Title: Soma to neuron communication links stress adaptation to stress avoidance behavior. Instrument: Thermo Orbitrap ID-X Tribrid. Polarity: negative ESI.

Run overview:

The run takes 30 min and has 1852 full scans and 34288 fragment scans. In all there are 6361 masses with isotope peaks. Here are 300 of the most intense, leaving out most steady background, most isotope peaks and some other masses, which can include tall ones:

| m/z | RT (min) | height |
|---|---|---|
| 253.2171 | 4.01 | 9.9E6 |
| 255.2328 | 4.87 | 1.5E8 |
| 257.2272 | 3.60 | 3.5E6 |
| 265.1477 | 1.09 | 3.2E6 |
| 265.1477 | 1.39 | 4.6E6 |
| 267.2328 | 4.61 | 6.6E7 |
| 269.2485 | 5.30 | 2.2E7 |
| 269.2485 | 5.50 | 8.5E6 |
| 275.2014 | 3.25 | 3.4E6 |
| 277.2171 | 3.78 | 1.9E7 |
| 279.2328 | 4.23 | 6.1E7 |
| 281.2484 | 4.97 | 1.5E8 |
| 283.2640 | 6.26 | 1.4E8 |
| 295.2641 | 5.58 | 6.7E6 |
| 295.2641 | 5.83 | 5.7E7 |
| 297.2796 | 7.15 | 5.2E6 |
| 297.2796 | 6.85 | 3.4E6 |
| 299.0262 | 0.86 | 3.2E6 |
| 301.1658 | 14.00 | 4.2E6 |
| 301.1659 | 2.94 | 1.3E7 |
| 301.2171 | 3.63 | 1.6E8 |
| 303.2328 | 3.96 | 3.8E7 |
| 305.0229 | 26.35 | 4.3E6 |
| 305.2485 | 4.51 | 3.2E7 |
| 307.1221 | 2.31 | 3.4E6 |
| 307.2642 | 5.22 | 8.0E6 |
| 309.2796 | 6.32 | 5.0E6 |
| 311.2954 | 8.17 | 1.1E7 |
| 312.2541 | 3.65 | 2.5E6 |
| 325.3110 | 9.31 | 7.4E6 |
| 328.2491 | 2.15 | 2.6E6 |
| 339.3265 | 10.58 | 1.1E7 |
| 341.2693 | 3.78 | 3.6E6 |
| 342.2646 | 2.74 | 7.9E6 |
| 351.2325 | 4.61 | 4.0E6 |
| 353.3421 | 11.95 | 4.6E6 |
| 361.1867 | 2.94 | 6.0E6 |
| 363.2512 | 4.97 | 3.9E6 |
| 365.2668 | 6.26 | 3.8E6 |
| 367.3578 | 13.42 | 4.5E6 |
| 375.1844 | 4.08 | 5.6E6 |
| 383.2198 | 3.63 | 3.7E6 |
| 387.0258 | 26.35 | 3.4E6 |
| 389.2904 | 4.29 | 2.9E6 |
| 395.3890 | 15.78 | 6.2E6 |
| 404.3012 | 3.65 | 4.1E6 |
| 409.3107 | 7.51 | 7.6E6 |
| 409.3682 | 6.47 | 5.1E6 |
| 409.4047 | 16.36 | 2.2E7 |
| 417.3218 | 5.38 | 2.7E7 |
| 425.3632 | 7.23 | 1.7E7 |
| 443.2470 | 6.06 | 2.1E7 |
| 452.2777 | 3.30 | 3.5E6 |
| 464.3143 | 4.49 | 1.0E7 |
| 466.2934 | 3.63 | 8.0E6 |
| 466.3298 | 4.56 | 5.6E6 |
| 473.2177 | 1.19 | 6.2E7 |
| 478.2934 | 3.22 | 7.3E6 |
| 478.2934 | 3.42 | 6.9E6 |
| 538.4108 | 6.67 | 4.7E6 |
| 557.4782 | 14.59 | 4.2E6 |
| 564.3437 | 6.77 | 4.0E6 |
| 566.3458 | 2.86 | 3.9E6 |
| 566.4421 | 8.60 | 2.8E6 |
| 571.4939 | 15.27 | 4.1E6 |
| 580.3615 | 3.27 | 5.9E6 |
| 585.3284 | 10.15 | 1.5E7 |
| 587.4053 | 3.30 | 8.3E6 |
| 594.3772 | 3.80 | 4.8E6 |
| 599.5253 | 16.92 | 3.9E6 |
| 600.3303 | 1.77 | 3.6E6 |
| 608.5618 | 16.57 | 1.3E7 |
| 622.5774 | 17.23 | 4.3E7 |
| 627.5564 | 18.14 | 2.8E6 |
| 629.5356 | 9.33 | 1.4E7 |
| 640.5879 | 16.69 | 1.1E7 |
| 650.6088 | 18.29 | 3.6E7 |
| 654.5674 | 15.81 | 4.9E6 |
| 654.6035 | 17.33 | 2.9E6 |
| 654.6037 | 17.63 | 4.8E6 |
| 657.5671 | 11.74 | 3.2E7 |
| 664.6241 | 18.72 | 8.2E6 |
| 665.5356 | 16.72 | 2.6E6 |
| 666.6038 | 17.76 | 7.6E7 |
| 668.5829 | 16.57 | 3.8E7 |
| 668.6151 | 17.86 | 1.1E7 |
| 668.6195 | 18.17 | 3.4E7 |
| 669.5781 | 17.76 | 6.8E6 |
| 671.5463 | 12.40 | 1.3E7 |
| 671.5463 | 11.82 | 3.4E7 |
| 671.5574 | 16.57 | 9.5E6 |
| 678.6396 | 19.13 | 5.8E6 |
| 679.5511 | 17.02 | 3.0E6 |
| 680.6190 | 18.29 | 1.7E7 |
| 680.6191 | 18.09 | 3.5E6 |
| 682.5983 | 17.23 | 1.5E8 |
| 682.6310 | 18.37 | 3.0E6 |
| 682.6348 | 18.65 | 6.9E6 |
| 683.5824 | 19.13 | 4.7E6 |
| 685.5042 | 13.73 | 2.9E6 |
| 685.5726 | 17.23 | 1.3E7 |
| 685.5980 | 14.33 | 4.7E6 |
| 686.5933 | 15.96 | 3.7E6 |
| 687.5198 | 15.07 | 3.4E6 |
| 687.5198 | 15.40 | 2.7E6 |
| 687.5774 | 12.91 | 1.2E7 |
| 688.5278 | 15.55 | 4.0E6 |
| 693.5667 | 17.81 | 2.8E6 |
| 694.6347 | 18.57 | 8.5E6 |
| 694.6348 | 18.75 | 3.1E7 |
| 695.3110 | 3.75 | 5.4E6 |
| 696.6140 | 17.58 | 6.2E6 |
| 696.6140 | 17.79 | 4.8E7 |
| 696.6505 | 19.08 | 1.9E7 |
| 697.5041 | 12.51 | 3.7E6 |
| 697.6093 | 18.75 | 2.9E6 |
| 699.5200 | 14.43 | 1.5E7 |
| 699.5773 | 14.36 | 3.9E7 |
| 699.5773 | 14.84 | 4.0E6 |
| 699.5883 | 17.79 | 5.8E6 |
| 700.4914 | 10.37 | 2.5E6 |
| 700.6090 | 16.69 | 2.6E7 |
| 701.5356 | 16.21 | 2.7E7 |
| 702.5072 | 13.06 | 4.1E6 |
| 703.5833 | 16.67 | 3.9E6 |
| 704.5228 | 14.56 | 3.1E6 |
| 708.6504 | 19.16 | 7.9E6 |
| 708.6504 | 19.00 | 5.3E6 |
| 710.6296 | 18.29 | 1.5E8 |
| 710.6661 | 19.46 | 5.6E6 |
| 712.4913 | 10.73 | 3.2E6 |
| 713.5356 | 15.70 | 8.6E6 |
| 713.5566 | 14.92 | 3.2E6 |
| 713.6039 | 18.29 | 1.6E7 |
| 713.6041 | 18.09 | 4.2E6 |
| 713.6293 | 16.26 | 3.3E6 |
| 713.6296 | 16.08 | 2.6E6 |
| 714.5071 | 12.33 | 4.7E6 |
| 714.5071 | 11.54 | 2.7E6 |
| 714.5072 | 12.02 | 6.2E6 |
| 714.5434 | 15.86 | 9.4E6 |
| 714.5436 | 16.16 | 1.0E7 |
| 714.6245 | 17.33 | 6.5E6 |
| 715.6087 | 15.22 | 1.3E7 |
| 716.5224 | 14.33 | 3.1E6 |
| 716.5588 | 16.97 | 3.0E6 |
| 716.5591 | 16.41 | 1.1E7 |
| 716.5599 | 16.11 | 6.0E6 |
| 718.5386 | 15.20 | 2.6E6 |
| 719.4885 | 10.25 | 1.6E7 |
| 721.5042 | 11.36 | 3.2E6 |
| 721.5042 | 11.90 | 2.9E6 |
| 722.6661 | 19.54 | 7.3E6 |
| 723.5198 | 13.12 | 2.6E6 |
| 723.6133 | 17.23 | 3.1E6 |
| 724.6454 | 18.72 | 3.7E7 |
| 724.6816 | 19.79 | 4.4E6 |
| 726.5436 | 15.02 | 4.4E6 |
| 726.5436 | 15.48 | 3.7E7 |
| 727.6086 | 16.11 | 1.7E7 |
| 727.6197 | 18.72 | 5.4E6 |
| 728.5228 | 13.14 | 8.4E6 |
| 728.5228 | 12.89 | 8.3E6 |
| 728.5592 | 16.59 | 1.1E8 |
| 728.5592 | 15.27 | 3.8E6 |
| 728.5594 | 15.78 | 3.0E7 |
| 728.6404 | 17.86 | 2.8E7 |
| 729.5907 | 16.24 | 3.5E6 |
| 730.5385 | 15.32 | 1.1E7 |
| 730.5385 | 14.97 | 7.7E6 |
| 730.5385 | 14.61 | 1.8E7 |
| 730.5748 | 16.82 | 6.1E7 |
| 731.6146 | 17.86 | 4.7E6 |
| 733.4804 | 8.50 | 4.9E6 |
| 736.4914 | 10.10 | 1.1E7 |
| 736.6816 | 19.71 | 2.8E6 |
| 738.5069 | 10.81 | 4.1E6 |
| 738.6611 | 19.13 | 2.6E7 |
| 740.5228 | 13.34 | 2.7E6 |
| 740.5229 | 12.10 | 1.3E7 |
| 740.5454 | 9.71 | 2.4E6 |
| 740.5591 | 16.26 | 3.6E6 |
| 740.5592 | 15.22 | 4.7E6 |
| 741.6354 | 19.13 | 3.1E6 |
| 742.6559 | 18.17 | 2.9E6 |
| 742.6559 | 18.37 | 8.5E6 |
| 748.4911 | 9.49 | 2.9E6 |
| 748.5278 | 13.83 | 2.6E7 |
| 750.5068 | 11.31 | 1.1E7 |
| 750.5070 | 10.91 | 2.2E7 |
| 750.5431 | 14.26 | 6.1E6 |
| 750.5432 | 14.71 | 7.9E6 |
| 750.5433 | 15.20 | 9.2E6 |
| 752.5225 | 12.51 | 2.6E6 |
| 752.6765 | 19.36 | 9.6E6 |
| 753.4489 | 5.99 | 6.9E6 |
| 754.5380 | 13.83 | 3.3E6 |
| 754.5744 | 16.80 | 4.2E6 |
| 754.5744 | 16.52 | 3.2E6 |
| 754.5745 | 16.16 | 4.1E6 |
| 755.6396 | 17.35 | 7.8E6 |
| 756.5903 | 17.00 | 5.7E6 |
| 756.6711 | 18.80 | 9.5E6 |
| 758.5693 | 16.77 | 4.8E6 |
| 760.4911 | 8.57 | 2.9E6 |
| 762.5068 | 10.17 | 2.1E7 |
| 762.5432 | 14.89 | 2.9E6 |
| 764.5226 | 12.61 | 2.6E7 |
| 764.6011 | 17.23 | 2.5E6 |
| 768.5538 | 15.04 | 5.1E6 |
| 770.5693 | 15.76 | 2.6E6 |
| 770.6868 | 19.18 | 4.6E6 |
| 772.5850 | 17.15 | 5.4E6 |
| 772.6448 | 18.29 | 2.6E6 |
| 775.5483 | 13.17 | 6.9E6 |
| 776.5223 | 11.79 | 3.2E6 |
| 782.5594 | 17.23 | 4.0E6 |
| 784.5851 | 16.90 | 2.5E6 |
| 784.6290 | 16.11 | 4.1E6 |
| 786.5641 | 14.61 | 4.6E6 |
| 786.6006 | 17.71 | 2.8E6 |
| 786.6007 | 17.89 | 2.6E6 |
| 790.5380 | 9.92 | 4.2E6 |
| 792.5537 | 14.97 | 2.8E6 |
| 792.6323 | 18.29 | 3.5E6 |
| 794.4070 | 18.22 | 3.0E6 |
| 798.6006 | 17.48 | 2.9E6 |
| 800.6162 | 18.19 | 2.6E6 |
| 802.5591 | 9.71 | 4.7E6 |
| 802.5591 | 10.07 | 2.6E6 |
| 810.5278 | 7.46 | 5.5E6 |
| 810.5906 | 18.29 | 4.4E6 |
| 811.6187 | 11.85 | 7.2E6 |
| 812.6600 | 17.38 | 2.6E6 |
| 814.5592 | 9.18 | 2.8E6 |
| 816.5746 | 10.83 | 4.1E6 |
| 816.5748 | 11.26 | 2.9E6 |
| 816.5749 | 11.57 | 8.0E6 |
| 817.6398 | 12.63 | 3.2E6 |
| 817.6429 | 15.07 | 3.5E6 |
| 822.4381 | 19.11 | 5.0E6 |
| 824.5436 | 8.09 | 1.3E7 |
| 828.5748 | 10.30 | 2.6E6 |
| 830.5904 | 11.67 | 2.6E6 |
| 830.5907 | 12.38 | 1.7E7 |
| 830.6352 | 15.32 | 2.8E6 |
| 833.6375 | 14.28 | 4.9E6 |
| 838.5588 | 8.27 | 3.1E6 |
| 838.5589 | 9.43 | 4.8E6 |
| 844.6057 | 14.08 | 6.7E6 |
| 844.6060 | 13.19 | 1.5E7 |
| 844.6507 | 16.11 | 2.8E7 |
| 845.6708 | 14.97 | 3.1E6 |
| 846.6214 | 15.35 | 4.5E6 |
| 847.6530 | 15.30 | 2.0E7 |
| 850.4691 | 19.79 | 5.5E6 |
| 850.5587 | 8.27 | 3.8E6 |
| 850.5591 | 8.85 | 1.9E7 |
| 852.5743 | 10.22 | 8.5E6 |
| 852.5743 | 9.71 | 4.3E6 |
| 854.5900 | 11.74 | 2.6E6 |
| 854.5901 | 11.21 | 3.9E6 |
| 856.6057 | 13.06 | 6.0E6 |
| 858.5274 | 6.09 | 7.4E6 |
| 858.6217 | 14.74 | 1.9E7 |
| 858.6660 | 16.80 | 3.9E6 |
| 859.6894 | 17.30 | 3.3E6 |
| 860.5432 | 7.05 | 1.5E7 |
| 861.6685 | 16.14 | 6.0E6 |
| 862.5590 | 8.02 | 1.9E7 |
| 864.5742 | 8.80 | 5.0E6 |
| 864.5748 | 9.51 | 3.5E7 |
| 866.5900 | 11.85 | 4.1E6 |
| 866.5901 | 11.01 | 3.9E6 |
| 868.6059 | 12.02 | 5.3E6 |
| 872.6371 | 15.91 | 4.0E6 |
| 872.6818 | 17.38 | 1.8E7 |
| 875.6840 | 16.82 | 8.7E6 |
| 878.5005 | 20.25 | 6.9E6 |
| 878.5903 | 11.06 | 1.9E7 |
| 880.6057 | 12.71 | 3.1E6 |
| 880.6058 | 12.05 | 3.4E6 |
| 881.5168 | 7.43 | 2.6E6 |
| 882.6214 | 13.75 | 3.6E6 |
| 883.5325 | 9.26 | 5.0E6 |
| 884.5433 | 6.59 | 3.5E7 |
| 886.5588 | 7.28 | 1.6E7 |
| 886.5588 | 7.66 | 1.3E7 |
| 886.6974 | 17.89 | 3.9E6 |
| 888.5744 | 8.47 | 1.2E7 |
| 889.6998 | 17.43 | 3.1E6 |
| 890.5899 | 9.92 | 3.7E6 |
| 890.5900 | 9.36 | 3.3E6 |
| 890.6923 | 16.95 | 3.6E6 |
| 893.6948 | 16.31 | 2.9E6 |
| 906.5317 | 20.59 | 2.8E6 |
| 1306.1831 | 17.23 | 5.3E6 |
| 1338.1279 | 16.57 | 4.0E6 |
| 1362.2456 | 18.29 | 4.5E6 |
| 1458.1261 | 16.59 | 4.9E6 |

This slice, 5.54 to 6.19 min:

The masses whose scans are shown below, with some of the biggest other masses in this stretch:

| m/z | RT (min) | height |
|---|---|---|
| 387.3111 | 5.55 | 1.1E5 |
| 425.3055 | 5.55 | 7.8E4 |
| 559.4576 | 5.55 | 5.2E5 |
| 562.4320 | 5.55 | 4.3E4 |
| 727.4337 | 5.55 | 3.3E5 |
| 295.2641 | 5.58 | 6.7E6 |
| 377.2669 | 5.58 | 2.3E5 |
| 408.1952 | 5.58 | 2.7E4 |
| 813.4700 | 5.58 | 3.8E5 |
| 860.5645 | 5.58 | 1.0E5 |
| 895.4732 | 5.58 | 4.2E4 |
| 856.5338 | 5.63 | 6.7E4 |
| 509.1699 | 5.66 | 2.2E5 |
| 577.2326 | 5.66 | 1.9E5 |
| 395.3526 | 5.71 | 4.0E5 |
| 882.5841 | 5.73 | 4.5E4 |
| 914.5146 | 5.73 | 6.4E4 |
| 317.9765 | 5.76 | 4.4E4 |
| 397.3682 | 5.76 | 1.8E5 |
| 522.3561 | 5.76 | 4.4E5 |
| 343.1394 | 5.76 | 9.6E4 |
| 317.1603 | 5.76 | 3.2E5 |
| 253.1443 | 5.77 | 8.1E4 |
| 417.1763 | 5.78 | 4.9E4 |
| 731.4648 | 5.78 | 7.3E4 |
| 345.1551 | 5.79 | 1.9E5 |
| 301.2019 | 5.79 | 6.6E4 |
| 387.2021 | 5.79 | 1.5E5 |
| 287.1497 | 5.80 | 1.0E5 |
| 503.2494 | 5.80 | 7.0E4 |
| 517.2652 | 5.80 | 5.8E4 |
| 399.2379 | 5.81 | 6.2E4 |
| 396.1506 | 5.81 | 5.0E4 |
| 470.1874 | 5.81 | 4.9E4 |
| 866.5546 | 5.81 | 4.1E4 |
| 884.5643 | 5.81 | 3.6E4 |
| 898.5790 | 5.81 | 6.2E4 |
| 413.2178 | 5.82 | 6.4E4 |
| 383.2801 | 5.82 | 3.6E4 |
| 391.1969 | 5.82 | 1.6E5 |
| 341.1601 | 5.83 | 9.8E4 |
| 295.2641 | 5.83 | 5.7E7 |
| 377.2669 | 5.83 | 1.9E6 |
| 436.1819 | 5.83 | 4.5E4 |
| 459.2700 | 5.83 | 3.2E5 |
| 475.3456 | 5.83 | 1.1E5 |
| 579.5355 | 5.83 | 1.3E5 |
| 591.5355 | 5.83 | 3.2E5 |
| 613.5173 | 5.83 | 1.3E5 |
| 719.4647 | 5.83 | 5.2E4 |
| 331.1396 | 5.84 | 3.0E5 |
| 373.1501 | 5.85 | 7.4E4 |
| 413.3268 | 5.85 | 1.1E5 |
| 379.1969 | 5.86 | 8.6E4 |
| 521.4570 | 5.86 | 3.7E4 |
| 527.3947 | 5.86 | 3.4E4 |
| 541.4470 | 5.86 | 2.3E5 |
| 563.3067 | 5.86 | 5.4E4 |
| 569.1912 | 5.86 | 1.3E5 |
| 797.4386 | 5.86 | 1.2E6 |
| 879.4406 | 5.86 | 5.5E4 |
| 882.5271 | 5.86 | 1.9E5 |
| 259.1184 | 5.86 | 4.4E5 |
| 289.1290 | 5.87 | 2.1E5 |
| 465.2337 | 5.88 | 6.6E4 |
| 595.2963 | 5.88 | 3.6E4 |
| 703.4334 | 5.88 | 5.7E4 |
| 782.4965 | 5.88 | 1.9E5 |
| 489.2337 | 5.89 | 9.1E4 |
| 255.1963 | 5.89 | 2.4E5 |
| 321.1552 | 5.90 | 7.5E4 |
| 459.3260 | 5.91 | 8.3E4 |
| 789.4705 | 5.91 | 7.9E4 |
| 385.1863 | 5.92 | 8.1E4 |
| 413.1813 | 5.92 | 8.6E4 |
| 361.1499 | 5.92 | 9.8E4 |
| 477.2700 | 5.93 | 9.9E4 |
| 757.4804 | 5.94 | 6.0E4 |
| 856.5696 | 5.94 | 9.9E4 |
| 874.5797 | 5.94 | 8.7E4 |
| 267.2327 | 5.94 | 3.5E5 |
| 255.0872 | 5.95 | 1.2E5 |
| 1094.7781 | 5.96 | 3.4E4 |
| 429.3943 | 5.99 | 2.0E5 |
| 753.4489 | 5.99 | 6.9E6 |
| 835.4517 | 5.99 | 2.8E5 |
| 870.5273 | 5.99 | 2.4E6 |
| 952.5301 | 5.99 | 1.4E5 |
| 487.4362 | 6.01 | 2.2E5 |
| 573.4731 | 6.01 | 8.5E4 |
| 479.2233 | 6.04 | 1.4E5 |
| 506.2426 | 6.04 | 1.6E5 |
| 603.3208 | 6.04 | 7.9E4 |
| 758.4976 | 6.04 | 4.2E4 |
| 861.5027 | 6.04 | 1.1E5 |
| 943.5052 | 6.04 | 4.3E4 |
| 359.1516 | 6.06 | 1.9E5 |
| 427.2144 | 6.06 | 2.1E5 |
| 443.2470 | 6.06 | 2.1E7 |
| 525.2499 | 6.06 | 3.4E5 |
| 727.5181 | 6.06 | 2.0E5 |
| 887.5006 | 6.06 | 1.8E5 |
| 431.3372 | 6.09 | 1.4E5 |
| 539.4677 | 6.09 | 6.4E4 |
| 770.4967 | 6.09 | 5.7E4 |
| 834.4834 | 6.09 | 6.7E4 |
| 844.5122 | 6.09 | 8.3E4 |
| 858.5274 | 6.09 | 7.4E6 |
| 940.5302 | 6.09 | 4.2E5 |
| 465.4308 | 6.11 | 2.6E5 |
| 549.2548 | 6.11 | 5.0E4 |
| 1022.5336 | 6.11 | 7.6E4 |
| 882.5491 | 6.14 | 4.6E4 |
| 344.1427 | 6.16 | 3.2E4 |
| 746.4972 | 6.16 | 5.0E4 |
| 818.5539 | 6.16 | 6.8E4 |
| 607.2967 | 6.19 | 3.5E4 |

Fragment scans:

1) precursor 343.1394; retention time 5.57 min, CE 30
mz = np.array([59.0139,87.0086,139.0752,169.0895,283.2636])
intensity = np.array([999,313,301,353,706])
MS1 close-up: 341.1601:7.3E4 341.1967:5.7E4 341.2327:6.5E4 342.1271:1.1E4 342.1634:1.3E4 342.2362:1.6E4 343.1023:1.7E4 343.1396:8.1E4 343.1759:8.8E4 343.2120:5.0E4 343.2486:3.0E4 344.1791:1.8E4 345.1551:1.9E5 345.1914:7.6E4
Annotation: Best ion formula, uncertain: C16H23O8-. The spectrum may be mixed.

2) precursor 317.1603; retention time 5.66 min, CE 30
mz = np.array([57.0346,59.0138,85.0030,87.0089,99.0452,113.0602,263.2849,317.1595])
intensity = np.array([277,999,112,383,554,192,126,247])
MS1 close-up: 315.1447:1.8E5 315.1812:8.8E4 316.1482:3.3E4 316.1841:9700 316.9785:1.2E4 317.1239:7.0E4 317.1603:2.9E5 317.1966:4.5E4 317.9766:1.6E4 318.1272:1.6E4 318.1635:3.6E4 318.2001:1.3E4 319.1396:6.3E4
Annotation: The ion is C15H25O7-. Estimated probability 0.92.
Fragment ions:
57.0346 C3H5O-
59.0138 C2H3O2-
87.0089 C3H3O3-
99.0452 C5H7O2-
113.0602 C6H9O2-
317.1595 C15H25O7- precursor

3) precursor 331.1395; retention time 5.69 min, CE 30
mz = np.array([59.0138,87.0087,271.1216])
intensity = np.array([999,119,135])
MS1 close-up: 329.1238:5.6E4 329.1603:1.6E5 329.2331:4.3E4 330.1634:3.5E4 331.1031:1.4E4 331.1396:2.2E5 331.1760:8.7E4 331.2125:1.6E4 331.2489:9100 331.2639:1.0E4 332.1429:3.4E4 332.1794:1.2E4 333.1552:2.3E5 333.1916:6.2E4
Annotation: The ion is C15H23O8-. Estimated probability 0.99.
Fragment ions:
59.0138 C2H3O2-
87.0087 C3H3O3-

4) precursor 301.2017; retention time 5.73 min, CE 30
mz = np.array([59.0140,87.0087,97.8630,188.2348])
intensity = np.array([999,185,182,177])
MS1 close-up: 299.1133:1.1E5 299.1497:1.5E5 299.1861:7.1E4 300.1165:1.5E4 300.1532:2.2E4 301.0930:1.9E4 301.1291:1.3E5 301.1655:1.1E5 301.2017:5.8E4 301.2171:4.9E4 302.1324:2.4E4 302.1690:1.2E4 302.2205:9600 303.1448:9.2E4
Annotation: The ion is C16H29O5-. Estimated probability 0.95.
Fragment ions:
59.0140 C2H3O2-
87.0087 C3H3O3-

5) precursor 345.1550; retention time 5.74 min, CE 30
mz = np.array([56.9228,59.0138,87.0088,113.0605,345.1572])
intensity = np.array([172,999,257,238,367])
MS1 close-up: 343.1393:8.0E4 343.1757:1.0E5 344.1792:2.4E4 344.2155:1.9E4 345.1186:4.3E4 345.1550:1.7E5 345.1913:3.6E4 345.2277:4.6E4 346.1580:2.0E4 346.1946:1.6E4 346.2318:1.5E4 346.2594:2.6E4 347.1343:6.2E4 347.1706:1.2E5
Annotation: The ion is C16H25O8-. Estimated probability 0.90.
Fragment ions:
59.0138 C2H3O2-
87.0088 C3H3O3-
113.0605 C6H9O2-
345.1572 C16H25O8- precursor

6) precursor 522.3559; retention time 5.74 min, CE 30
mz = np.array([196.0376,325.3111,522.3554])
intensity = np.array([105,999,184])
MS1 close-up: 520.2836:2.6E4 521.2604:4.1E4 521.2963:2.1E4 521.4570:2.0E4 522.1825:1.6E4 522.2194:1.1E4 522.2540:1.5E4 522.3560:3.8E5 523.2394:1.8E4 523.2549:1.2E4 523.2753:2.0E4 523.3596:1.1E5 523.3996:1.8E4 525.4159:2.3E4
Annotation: Lipid: LPE 21:0 (C26H54NO7P, [M-H]-).
Fragment ions:
196.0376 C5H11NO5P-
325.3111 C21H41O2-
522.3554 C26H53NO7P- precursor

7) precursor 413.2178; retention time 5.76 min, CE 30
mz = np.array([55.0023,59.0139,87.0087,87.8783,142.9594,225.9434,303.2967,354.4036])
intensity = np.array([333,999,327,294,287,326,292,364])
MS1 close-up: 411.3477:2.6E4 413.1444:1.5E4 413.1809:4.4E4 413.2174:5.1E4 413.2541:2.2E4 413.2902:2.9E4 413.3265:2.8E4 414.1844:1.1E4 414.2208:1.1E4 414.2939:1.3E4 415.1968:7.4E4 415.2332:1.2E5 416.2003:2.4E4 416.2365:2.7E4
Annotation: The ion is C21H33O8-. This scan alone may not settle the call. Much of the strong signal is not assigned to this ion. The spectrum may be mixed.

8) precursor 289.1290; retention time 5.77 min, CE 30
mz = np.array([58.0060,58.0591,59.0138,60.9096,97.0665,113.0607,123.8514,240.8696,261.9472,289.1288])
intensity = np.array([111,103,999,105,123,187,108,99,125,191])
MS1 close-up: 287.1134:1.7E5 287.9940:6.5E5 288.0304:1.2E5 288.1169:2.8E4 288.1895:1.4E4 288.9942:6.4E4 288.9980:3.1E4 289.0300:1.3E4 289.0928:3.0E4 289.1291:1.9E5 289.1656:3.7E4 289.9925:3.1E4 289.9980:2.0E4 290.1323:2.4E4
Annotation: The ion is C13H21O7-. Estimated probability 0.99.
Fragment ions:
59.0138 C2H3O2-
97.0665 C6H9O-
113.0607 C6H9O2-
289.1288 C13H21O7- precursor

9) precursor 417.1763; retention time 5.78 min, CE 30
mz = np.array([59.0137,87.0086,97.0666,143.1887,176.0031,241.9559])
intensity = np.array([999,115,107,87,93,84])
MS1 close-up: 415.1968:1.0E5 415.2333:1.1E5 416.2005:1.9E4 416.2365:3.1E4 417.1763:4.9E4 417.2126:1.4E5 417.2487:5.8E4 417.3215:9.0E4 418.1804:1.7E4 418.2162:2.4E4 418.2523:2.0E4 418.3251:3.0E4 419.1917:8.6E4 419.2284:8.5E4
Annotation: The ion is C19H29O10-. This scan alone may not settle the call. Estimated probability 0.96. The spectrum may be mixed.
Fragment ions:
59.0137 C2H3O2-
87.0086 C3H3O3-
97.0666 C6H9O-

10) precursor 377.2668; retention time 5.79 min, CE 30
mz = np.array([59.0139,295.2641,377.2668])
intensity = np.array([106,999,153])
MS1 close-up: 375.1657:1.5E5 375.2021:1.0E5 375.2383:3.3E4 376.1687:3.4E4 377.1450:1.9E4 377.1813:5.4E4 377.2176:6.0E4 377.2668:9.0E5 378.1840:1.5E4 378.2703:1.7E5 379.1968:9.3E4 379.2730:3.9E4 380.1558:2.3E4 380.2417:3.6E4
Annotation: The ion is C21H38NaO4-. Another ion of the same compound would help confirm this. Estimated probability 0.95.
Fragment ions:
59.0139 C2H3O2-
295.2641 C19H35O2-
377.2668 C21H38NaO4- precursor

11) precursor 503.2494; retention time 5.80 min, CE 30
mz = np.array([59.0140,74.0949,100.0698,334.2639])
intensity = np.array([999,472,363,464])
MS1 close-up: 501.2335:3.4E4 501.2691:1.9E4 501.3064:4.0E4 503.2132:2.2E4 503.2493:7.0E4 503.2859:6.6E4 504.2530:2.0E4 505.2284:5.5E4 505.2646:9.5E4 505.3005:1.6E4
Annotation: Best ion formula, uncertain: C24H39O11-. Another ion of the same compound would help confirm this. The spectrum may be mixed.

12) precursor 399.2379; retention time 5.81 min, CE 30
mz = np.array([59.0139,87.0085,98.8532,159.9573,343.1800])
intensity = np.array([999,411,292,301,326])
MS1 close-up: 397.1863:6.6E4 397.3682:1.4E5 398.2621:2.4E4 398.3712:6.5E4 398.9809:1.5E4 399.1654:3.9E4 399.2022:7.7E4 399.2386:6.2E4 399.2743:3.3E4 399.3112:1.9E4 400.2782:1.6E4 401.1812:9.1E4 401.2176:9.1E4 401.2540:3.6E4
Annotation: The ion is C21H35O7-. Estimated probability 0.92.
Fragment ions:
59.0139 C2H3O2-
87.0085 C3H3O3-

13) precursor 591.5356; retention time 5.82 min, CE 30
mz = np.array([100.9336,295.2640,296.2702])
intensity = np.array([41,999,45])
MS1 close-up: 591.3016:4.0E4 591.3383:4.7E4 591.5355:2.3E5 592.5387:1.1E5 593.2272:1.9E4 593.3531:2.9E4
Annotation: Best ion formula, uncertain: C38H71O4-. Estimated probability 0.81.
Fragment ions:
295.2640 C19H35O2-

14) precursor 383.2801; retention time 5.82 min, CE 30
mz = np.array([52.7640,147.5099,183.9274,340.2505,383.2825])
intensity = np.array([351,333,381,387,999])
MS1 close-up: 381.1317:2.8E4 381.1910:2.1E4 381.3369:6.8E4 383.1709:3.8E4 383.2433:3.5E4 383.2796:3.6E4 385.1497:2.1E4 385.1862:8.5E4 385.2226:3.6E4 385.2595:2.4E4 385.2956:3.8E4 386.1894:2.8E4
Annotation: Best ion formula, uncertain: C22H39O5-. This scan alone may not settle the call. Much of the strong signal is not assigned to this ion. The spectrum may be mixed.

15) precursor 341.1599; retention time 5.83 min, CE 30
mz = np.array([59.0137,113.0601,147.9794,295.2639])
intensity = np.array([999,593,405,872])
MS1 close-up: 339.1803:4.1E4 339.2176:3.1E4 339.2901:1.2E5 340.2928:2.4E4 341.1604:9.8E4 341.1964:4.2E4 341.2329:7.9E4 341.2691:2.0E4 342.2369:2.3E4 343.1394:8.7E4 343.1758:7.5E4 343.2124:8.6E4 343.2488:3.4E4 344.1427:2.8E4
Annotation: Best ion formula, uncertain: C17H25O7-. Estimated probability 0.90. The spectrum may be mixed.
Fragment ions:
59.0137 C2H3O2-
113.0601 C6H9O2-

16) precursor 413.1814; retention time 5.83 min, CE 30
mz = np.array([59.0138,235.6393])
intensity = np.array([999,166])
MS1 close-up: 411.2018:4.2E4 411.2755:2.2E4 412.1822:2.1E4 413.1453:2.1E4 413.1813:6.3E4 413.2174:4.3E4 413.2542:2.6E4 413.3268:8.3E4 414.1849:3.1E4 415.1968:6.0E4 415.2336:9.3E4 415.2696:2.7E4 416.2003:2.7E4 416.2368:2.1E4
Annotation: Best ion formula, uncertain: C20H29O9-. Another ion of the same compound would help confirm this. Estimated probability 0.89. The spectrum may be mixed.
Fragment ions:
59.0138 C2H3O2-

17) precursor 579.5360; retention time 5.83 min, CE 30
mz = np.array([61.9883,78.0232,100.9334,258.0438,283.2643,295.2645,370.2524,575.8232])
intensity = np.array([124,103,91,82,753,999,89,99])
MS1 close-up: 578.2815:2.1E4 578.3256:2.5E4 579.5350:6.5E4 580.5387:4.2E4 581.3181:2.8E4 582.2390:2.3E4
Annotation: The ion is C37H71O4-. This scan alone may not settle the call. Estimated probability 0.91.
Fragment ions:
283.2643 C18H35O2-
295.2645 C19H35O2-

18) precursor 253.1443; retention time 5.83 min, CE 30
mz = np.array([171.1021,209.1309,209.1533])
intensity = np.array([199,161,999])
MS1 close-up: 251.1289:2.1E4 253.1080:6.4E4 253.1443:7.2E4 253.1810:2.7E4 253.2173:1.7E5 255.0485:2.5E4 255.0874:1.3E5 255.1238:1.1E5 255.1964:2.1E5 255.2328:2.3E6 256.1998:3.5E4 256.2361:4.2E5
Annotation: Ion C14H21O4-, likely [M-H]- of C14H22O4; structure open. The spectrum may be mixed.

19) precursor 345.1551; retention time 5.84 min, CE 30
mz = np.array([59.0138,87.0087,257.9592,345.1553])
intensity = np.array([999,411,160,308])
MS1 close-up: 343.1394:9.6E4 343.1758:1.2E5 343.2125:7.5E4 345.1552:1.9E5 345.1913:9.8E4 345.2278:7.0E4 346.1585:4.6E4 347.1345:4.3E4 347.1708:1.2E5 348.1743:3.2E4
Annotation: Best ion formula, uncertain: C16H25O8-. Estimated probability 0.89.
Fragment ions:
59.0138 C2H3O2-
87.0087 C3H3O3-
345.1553 C16H25O8- precursor

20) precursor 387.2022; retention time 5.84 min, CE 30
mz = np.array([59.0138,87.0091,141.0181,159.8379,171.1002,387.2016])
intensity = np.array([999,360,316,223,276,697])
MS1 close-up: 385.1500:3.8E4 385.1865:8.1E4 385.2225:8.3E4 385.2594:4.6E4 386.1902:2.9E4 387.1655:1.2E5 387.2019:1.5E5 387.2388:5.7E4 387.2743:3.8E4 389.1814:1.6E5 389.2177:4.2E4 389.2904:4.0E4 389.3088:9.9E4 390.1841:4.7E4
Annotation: Best ion formula, uncertain: C19H31O8-. Estimated probability 0.67. The spectrum may be mixed.
Fragment ions:
59.0138 C2H3O2-
87.0091 C3H3O3-
387.2016 C19H31O8- precursor

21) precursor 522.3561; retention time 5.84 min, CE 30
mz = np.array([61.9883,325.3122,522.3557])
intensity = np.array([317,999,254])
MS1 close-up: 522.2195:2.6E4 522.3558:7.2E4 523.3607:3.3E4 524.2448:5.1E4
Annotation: Best ion formula, uncertain: C26H53NO7P-.

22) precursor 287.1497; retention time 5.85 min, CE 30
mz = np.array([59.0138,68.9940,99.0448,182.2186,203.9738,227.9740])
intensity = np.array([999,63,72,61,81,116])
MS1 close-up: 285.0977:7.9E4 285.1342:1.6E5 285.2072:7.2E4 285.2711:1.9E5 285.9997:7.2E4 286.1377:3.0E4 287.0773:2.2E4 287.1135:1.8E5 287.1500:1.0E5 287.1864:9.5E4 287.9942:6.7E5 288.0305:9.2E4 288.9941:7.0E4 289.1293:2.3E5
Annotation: Best ion formula, uncertain: C14H23O6-. Estimated probability 0.57. The spectrum may be mixed.
Fragment ions:
59.0138 C2H3O2-
99.0448 C5H7O2-

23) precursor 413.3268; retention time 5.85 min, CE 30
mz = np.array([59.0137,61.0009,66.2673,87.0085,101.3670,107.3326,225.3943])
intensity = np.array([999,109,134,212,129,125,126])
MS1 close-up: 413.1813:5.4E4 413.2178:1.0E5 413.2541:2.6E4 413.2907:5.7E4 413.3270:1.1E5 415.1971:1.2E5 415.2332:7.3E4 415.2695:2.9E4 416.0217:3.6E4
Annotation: The ion is C24H45O5-. Estimated probability 0.95. The spectrum may be mixed.
Fragment ions:
59.0137 C2H3O2-
87.0085 C3H3O3-

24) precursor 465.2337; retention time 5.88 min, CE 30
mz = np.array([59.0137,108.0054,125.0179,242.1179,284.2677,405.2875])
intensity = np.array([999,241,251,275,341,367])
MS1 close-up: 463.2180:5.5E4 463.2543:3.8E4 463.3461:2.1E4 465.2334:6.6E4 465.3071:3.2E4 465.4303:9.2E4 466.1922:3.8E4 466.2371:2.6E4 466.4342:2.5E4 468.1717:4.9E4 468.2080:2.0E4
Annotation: Best ion formula, uncertain: C21H37O11-. Another ion of the same compound would help confirm this. Estimated probability 0.59. The spectrum may be mixed.
Fragment ions:
59.0137 C2H3O2-

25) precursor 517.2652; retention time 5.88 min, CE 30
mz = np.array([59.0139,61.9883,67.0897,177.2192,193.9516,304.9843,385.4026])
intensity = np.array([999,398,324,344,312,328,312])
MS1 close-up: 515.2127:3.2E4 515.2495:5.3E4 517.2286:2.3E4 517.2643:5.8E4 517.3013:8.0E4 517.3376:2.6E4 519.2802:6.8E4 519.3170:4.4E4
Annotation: Best ion formula, uncertain: C25H41O11-. Another ion of the same compound would help confirm this. Much of the strong signal is not assigned to this ion. The spectrum may be mixed.

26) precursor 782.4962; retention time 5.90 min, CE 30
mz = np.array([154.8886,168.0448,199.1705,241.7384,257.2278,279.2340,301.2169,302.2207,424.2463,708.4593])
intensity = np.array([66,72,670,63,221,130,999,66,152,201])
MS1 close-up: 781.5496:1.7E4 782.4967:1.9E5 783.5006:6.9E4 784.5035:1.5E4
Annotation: Lipid: PC 12:0_20:5 (C40H70NO8P, [M+CH3COO]-).
Fragment ions:
168.0448 C11H6NO-
199.1705 C12H23O2-
257.2278 C19H29-
301.2169 C20H29O2-
424.2463 C19H39NO7P-
708.4593 C39H67NO8P-

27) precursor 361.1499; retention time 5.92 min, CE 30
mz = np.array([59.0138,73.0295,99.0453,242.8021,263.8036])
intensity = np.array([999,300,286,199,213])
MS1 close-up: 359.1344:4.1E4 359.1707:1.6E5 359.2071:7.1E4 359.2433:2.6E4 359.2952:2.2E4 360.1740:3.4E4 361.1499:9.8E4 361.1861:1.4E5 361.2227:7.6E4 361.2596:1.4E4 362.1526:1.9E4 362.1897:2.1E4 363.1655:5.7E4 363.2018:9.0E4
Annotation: The ion is C16H25O9-. Estimated probability 0.93.
Fragment ions:
59.0138 C2H3O2-
73.0295 C3H5O2-
99.0453 C5H7O2-

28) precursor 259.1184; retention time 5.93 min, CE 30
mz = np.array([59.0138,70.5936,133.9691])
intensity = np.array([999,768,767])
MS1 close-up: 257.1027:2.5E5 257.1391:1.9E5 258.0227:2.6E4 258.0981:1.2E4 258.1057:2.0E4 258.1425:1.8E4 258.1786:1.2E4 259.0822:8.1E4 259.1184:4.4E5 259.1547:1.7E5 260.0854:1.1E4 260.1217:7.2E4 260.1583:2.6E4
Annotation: The ion is C12H19O6-. This scan alone may not settle the call. Much of the strong signal is not assigned to this ion.

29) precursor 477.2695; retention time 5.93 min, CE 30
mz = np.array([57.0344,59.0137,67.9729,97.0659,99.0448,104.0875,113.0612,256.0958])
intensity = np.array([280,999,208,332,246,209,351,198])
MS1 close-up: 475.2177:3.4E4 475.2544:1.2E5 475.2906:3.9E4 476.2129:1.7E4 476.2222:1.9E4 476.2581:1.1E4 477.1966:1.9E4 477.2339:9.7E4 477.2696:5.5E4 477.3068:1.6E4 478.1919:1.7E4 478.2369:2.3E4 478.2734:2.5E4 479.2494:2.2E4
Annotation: Tentative formulas, best first: C23H41O10-, score 0.92. Assuming C23H41O10-: assigned product ions: 113.0612 C6H9O2-, 99.0448 C5H7O2-, 97.0659 C6H9O-, 59.0137 C2H3O2-, 57.0344 C3H5O-. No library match. The spectrum may be mixed.

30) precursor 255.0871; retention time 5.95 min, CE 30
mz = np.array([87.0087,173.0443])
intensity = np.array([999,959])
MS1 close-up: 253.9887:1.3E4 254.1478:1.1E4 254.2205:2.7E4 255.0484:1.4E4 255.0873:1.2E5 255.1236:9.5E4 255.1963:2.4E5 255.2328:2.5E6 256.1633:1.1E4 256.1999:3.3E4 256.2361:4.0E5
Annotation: The ion is C12H15O6-. Estimated probability 0.97.
Fragment ions:
87.0087 C3H3O3-

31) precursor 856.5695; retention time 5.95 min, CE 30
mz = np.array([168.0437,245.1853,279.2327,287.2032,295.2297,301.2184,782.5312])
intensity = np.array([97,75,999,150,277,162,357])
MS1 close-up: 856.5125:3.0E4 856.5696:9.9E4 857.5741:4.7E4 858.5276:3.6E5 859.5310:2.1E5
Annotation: Probably PC 36:4;O, C44H80NO9P, as [M+CH3COO]-. Estimated probability 0.88.
Fragment ions:
168.0437 C4H11NO4P-
279.2327 C18H31O2-
295.2297 C21H29N-•

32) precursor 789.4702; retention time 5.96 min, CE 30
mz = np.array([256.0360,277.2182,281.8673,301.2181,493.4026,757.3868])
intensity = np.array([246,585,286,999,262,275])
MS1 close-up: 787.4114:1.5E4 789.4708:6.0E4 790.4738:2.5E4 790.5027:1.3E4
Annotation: Best ion formula, uncertain: C44H70O10P-.
Fragment ions:
277.2182 C18H29O2-
301.2181 C20H29O2-
493.4026 C27H58O5P-

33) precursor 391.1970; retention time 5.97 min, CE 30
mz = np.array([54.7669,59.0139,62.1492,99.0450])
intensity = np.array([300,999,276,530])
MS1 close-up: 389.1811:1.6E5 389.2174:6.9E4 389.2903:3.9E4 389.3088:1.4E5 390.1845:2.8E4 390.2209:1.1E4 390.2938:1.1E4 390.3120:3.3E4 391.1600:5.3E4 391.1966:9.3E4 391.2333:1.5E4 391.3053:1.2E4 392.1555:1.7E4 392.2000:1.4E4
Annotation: The ion is C18H31O9-. Another ion of the same compound would help confirm this. Estimated probability 0.96.
Fragment ions:
59.0139 C2H3O2-
99.0450 C5H7O2-

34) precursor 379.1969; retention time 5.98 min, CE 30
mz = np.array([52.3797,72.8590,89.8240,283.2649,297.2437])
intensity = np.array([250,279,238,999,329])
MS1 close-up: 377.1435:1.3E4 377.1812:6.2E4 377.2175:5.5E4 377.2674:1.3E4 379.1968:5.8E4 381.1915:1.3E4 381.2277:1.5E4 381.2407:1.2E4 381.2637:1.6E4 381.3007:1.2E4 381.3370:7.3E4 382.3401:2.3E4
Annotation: The ion is C17H31O9-. Another ion of the same compound would help confirm this. Much of the strong signal is not assigned to this ion.

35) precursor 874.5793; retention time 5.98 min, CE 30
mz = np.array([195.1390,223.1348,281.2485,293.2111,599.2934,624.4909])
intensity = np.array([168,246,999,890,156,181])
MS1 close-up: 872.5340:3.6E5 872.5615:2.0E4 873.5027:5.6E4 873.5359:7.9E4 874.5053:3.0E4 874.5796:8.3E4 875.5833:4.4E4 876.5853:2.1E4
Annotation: Probably PC 36:3;O2, C44H82NO10P, as [M+CH3COO]-. Estimated probability 0.74.
Fragment ions:
195.1390 C12H19O2-
223.1348 C13H19O3-
281.2485 C18H33O2-

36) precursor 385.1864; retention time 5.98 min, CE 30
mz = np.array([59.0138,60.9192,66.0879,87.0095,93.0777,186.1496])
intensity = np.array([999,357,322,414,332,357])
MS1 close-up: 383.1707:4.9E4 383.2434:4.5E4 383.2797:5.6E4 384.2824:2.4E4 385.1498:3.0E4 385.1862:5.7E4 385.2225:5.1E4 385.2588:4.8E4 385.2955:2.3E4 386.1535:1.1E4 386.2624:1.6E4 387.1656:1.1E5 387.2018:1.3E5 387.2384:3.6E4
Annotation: The ion is C19H29O8-. This scan alone may not settle the call. Estimated probability 0.93. The spectrum may be mixed.
Fragment ions:
59.0138 C2H3O2-
87.0095 C3H3O3-

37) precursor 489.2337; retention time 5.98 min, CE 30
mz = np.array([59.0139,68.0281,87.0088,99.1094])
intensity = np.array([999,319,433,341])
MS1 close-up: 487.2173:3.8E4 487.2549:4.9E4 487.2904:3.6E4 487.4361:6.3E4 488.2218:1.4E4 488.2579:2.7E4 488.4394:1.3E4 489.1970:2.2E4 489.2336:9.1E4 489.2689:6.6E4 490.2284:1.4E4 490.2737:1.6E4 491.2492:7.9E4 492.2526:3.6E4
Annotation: Best ion formula, uncertain: C23H37O11-. Another ion of the same compound would help confirm this. Estimated probability 0.82. The spectrum may be mixed.
Fragment ions:
59.0139 C2H3O2-
87.0088 C3H3O3-

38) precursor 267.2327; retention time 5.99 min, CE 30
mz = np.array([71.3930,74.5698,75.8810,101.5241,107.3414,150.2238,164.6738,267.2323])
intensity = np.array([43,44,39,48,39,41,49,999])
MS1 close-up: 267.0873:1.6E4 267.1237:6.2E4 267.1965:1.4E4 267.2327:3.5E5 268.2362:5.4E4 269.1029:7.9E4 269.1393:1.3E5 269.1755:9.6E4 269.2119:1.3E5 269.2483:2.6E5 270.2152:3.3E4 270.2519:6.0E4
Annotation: The ion is C17H31O2-. This scan alone may not settle the call.

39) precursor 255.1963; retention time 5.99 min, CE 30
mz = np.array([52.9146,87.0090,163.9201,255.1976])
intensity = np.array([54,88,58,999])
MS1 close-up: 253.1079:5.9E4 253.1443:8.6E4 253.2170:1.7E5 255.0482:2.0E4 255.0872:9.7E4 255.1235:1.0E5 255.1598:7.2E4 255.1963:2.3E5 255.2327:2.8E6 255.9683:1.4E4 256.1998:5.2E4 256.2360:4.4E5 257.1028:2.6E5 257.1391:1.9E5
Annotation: Best ion formula, uncertain: C15H27O3-. The spectrum may be mixed.

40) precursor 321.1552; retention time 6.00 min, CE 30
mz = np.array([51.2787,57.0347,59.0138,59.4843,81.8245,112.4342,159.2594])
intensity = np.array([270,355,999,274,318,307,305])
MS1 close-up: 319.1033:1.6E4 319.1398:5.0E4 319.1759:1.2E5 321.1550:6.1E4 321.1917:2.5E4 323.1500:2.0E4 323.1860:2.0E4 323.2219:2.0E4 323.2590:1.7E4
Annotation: The ion is C14H25O8-. Much of the strong signal is not assigned to this ion.

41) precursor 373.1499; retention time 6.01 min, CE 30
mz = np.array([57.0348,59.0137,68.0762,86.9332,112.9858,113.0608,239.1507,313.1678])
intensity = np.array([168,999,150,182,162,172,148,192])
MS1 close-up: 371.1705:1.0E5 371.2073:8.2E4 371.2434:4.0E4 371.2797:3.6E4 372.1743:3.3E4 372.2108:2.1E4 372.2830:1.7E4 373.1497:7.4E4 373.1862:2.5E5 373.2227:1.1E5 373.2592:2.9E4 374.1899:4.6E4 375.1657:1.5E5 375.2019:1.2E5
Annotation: Best ion formula, uncertain: C17H25O9-. This scan alone may not settle the call. Estimated probability 0.83. The spectrum may be mixed.
Fragment ions:
57.0348 C3H5O-
59.0137 C2H3O2-
113.0608 C6H9O2-

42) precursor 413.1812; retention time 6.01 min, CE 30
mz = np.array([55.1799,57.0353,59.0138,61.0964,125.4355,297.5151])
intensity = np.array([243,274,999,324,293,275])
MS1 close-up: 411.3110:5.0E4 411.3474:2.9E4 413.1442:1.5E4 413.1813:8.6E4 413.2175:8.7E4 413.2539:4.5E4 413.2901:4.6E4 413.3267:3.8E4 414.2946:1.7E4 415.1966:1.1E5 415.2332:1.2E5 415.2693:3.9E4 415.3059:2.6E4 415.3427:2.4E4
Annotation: The ion is C20H29O9-. Estimated probability 0.98. The spectrum may be mixed.
Fragment ions:
57.0353 C3H5O-
59.0138 C2H3O2-

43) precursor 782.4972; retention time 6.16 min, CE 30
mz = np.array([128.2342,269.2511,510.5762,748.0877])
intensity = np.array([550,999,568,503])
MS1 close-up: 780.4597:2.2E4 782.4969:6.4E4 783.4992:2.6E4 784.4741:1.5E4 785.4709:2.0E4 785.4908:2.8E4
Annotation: Best ion formula, uncertain: C42H73NO10P-. This scan alone may not settle the call. Much of the strong signal is not assigned to this ion.

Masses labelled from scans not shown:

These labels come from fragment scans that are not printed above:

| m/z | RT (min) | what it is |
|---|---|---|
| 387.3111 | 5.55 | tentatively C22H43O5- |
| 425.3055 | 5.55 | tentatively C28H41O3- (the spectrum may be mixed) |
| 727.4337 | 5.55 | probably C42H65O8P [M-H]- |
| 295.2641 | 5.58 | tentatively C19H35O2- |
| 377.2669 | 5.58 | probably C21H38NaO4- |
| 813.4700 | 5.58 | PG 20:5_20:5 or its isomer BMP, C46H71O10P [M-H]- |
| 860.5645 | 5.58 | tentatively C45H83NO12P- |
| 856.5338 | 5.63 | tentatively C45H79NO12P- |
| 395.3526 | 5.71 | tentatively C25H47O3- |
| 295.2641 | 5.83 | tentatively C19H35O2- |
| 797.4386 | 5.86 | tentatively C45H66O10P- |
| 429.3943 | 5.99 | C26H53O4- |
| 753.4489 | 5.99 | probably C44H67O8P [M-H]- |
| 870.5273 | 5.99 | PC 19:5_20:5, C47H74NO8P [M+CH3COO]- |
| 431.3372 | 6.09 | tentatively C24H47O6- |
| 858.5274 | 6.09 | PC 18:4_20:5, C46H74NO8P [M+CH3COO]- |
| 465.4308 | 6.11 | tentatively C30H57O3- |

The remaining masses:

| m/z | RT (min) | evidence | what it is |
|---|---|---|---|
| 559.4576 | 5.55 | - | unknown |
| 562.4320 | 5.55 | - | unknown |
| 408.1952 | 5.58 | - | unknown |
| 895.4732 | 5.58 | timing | probably [M-H+CH3COONa]- of the molecule that gives 813.4700 (PG 20:5_20:5 or its isomer BMP) |
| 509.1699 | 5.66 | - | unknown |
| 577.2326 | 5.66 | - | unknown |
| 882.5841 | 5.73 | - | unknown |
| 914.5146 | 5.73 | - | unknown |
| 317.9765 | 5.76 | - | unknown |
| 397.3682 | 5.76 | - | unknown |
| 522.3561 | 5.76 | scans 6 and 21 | LPE 21:0, C26H54NO7P [M-H]- |
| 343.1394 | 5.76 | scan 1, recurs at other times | tentatively C16H23O8- (the spectrum may be mixed) (perhaps background, or a peak's tail) |
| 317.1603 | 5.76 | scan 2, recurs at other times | C15H25O7- (perhaps background, or a peak's tail) |
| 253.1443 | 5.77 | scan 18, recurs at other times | probably C14H22O4 [M-H]- (the spectrum may be mixed) (perhaps background, or a peak's tail) |
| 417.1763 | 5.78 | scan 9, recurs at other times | probably C19H29O10- (the spectrum may be mixed) (perhaps background, or a peak's tail) |
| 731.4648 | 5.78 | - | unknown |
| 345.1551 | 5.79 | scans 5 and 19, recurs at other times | C16H25O8- (perhaps background, or a peak's tail) |
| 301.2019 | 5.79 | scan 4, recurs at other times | C16H29O5- (perhaps background, or a peak's tail) |
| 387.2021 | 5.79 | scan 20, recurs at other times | tentatively C19H31O8- (the spectrum may be mixed) (perhaps background, or a peak's tail) |
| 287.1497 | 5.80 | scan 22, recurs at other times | tentatively C14H23O6- (the spectrum may be mixed) (perhaps background, or a peak's tail) |
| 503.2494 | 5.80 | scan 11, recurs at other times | tentatively C24H39O11- (the spectrum may be mixed) (perhaps background, or a peak's tail) |
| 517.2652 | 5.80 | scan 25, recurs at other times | tentatively C25H41O11- (the spectrum may be mixed) (perhaps background, or a peak's tail) |
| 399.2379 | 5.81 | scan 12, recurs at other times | C21H35O7- (perhaps background, or a peak's tail) |
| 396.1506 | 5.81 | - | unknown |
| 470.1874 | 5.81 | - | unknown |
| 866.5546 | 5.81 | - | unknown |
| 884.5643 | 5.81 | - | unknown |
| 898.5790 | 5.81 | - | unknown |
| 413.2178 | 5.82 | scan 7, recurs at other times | probably C21H33O8- (the spectrum may be mixed) (perhaps background, or a peak's tail) |
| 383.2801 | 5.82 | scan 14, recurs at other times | tentatively C22H39O5- (the spectrum may be mixed) (perhaps background, or a peak's tail) |
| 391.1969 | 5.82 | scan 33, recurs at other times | probably C18H31O9- (perhaps background, or a peak's tail) |
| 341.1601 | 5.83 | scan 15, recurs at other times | tentatively C17H25O7- (the spectrum may be mixed) (perhaps background, or a peak's tail) |
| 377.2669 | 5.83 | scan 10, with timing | probably [M-H+CH3COONa]- of the molecule that gives 295.2641 (tentatively C19H36O2) |
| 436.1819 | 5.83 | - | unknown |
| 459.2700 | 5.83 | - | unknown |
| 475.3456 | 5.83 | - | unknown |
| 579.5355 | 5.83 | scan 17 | probably C37H71O4- |
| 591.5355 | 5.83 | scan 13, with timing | probably [2M-H]- of the molecule that gives 295.2641 (tentatively C19H36O2) |
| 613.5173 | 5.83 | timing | probably [2M+Na-2H]- of the molecule that gives 295.2641 (tentatively C19H36O2) |
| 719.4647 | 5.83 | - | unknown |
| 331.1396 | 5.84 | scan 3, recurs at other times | C15H23O8- (perhaps background, or a peak's tail) |
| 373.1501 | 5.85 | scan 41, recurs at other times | tentatively C17H25O9- (the spectrum may be mixed) (perhaps background, or a peak's tail) |
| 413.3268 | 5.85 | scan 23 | C24H45O5- (the spectrum may be mixed) |
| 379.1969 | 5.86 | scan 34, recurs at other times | probably C17H31O9- (the spectrum may be mixed) (perhaps background, or a peak's tail) |
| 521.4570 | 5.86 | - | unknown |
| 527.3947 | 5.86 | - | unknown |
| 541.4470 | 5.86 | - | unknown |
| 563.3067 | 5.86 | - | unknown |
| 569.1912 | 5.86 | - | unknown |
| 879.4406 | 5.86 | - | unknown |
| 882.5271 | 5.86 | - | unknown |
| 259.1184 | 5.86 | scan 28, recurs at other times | probably C12H19O6- (the spectrum may be mixed) (perhaps background, or a peak's tail) |
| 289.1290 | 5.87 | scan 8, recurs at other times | C13H21O7- (perhaps background, or a peak's tail) |
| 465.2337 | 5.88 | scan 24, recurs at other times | tentatively C21H37O11- (the spectrum may be mixed) (perhaps background, or a peak's tail) |
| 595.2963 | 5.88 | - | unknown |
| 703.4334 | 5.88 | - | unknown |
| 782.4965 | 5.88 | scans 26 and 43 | PC 12:0_20:5, C40H70NO8P [M+CH3COO]- |
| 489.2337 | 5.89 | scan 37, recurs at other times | tentatively C23H37O11- (the spectrum may be mixed) (perhaps background, or a peak's tail) |
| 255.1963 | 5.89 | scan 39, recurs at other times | tentatively C15H27O3- (the spectrum may be mixed) (perhaps background, or a peak's tail) |
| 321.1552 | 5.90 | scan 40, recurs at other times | probably C14H25O8- (the spectrum may be mixed) (perhaps background, or a peak's tail) |
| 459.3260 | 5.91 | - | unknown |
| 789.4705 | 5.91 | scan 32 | tentatively C44H70O10P- |
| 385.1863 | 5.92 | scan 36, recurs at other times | probably C19H29O8- (the spectrum may be mixed) (perhaps background, or a peak's tail) |
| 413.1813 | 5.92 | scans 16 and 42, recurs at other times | tentatively C20H29O9- (the spectrum may be mixed) (perhaps background, or a peak's tail) |
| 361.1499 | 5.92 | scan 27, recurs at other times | C16H25O9- (perhaps background, or a peak's tail) |
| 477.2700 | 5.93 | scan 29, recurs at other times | unknown (perhaps background, or a peak's tail) |
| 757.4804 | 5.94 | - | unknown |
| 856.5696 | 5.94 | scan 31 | likely PC 36:4;O, C44H80NO9P [M+CH3COO]- |
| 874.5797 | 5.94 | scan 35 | likely PC 36:3;O2, C44H82NO10P [M+CH3COO]- |
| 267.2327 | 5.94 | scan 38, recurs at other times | probably C17H31O2- (perhaps background, or a peak's tail) |
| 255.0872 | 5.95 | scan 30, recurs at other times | C12H15O6- (perhaps background, or a peak's tail) |
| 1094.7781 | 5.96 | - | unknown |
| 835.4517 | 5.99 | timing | probably [M-H+CH3COONa]- of the molecule that gives 753.4489 (C44H67O8P) |
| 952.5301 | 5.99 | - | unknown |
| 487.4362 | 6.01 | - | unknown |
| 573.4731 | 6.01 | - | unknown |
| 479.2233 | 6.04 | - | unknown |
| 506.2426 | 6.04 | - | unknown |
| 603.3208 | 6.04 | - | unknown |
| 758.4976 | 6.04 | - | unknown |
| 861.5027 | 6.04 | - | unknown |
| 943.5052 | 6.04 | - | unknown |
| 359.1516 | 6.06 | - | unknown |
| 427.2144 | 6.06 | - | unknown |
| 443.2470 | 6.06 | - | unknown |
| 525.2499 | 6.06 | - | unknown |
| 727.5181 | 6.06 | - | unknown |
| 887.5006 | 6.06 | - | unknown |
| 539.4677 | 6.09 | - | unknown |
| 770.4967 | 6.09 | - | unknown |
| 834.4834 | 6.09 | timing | probably [M+Cl]- of the molecule that gives 858.5274 (PC 18:4_20:5) |
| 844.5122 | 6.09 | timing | probably [M+HCOO]- of the molecule that gives 858.5274 (PC 18:4_20:5) |
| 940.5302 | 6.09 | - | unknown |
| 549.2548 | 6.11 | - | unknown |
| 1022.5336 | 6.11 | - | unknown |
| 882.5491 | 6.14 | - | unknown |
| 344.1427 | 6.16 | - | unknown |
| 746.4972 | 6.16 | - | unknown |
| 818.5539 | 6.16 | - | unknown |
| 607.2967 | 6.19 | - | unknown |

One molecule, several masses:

- At 5.58 min, 2 masses probably come from one molecule, PG 20:5_20:5 or its isomer BMP (C46H71O10P): 813.4700 [M-H]- and 895.4732 [M-H+CH3COONa]-.
- At 5.83 min, 4 masses probably come from one molecule, C19H36O2: 295.2641 [M-H]-, 377.2669 [M-H+CH3COONa]-, 591.5355 [2M-H]- and 613.5173 [2M+Na-2H]-.
- At 5.99 min, 2 masses probably come from one molecule, C44H67O8P: 753.4489 [M-H]- and 835.4517 [M-H+CH3COONa]-.
- At 6.09 min, 3 masses probably come from one molecule, PC 18:4_20:5 (C46H74NO8P): 858.5274 [M+CH3COO]-, 844.5122 [M+HCOO]- and 834.4834 [M+Cl]-.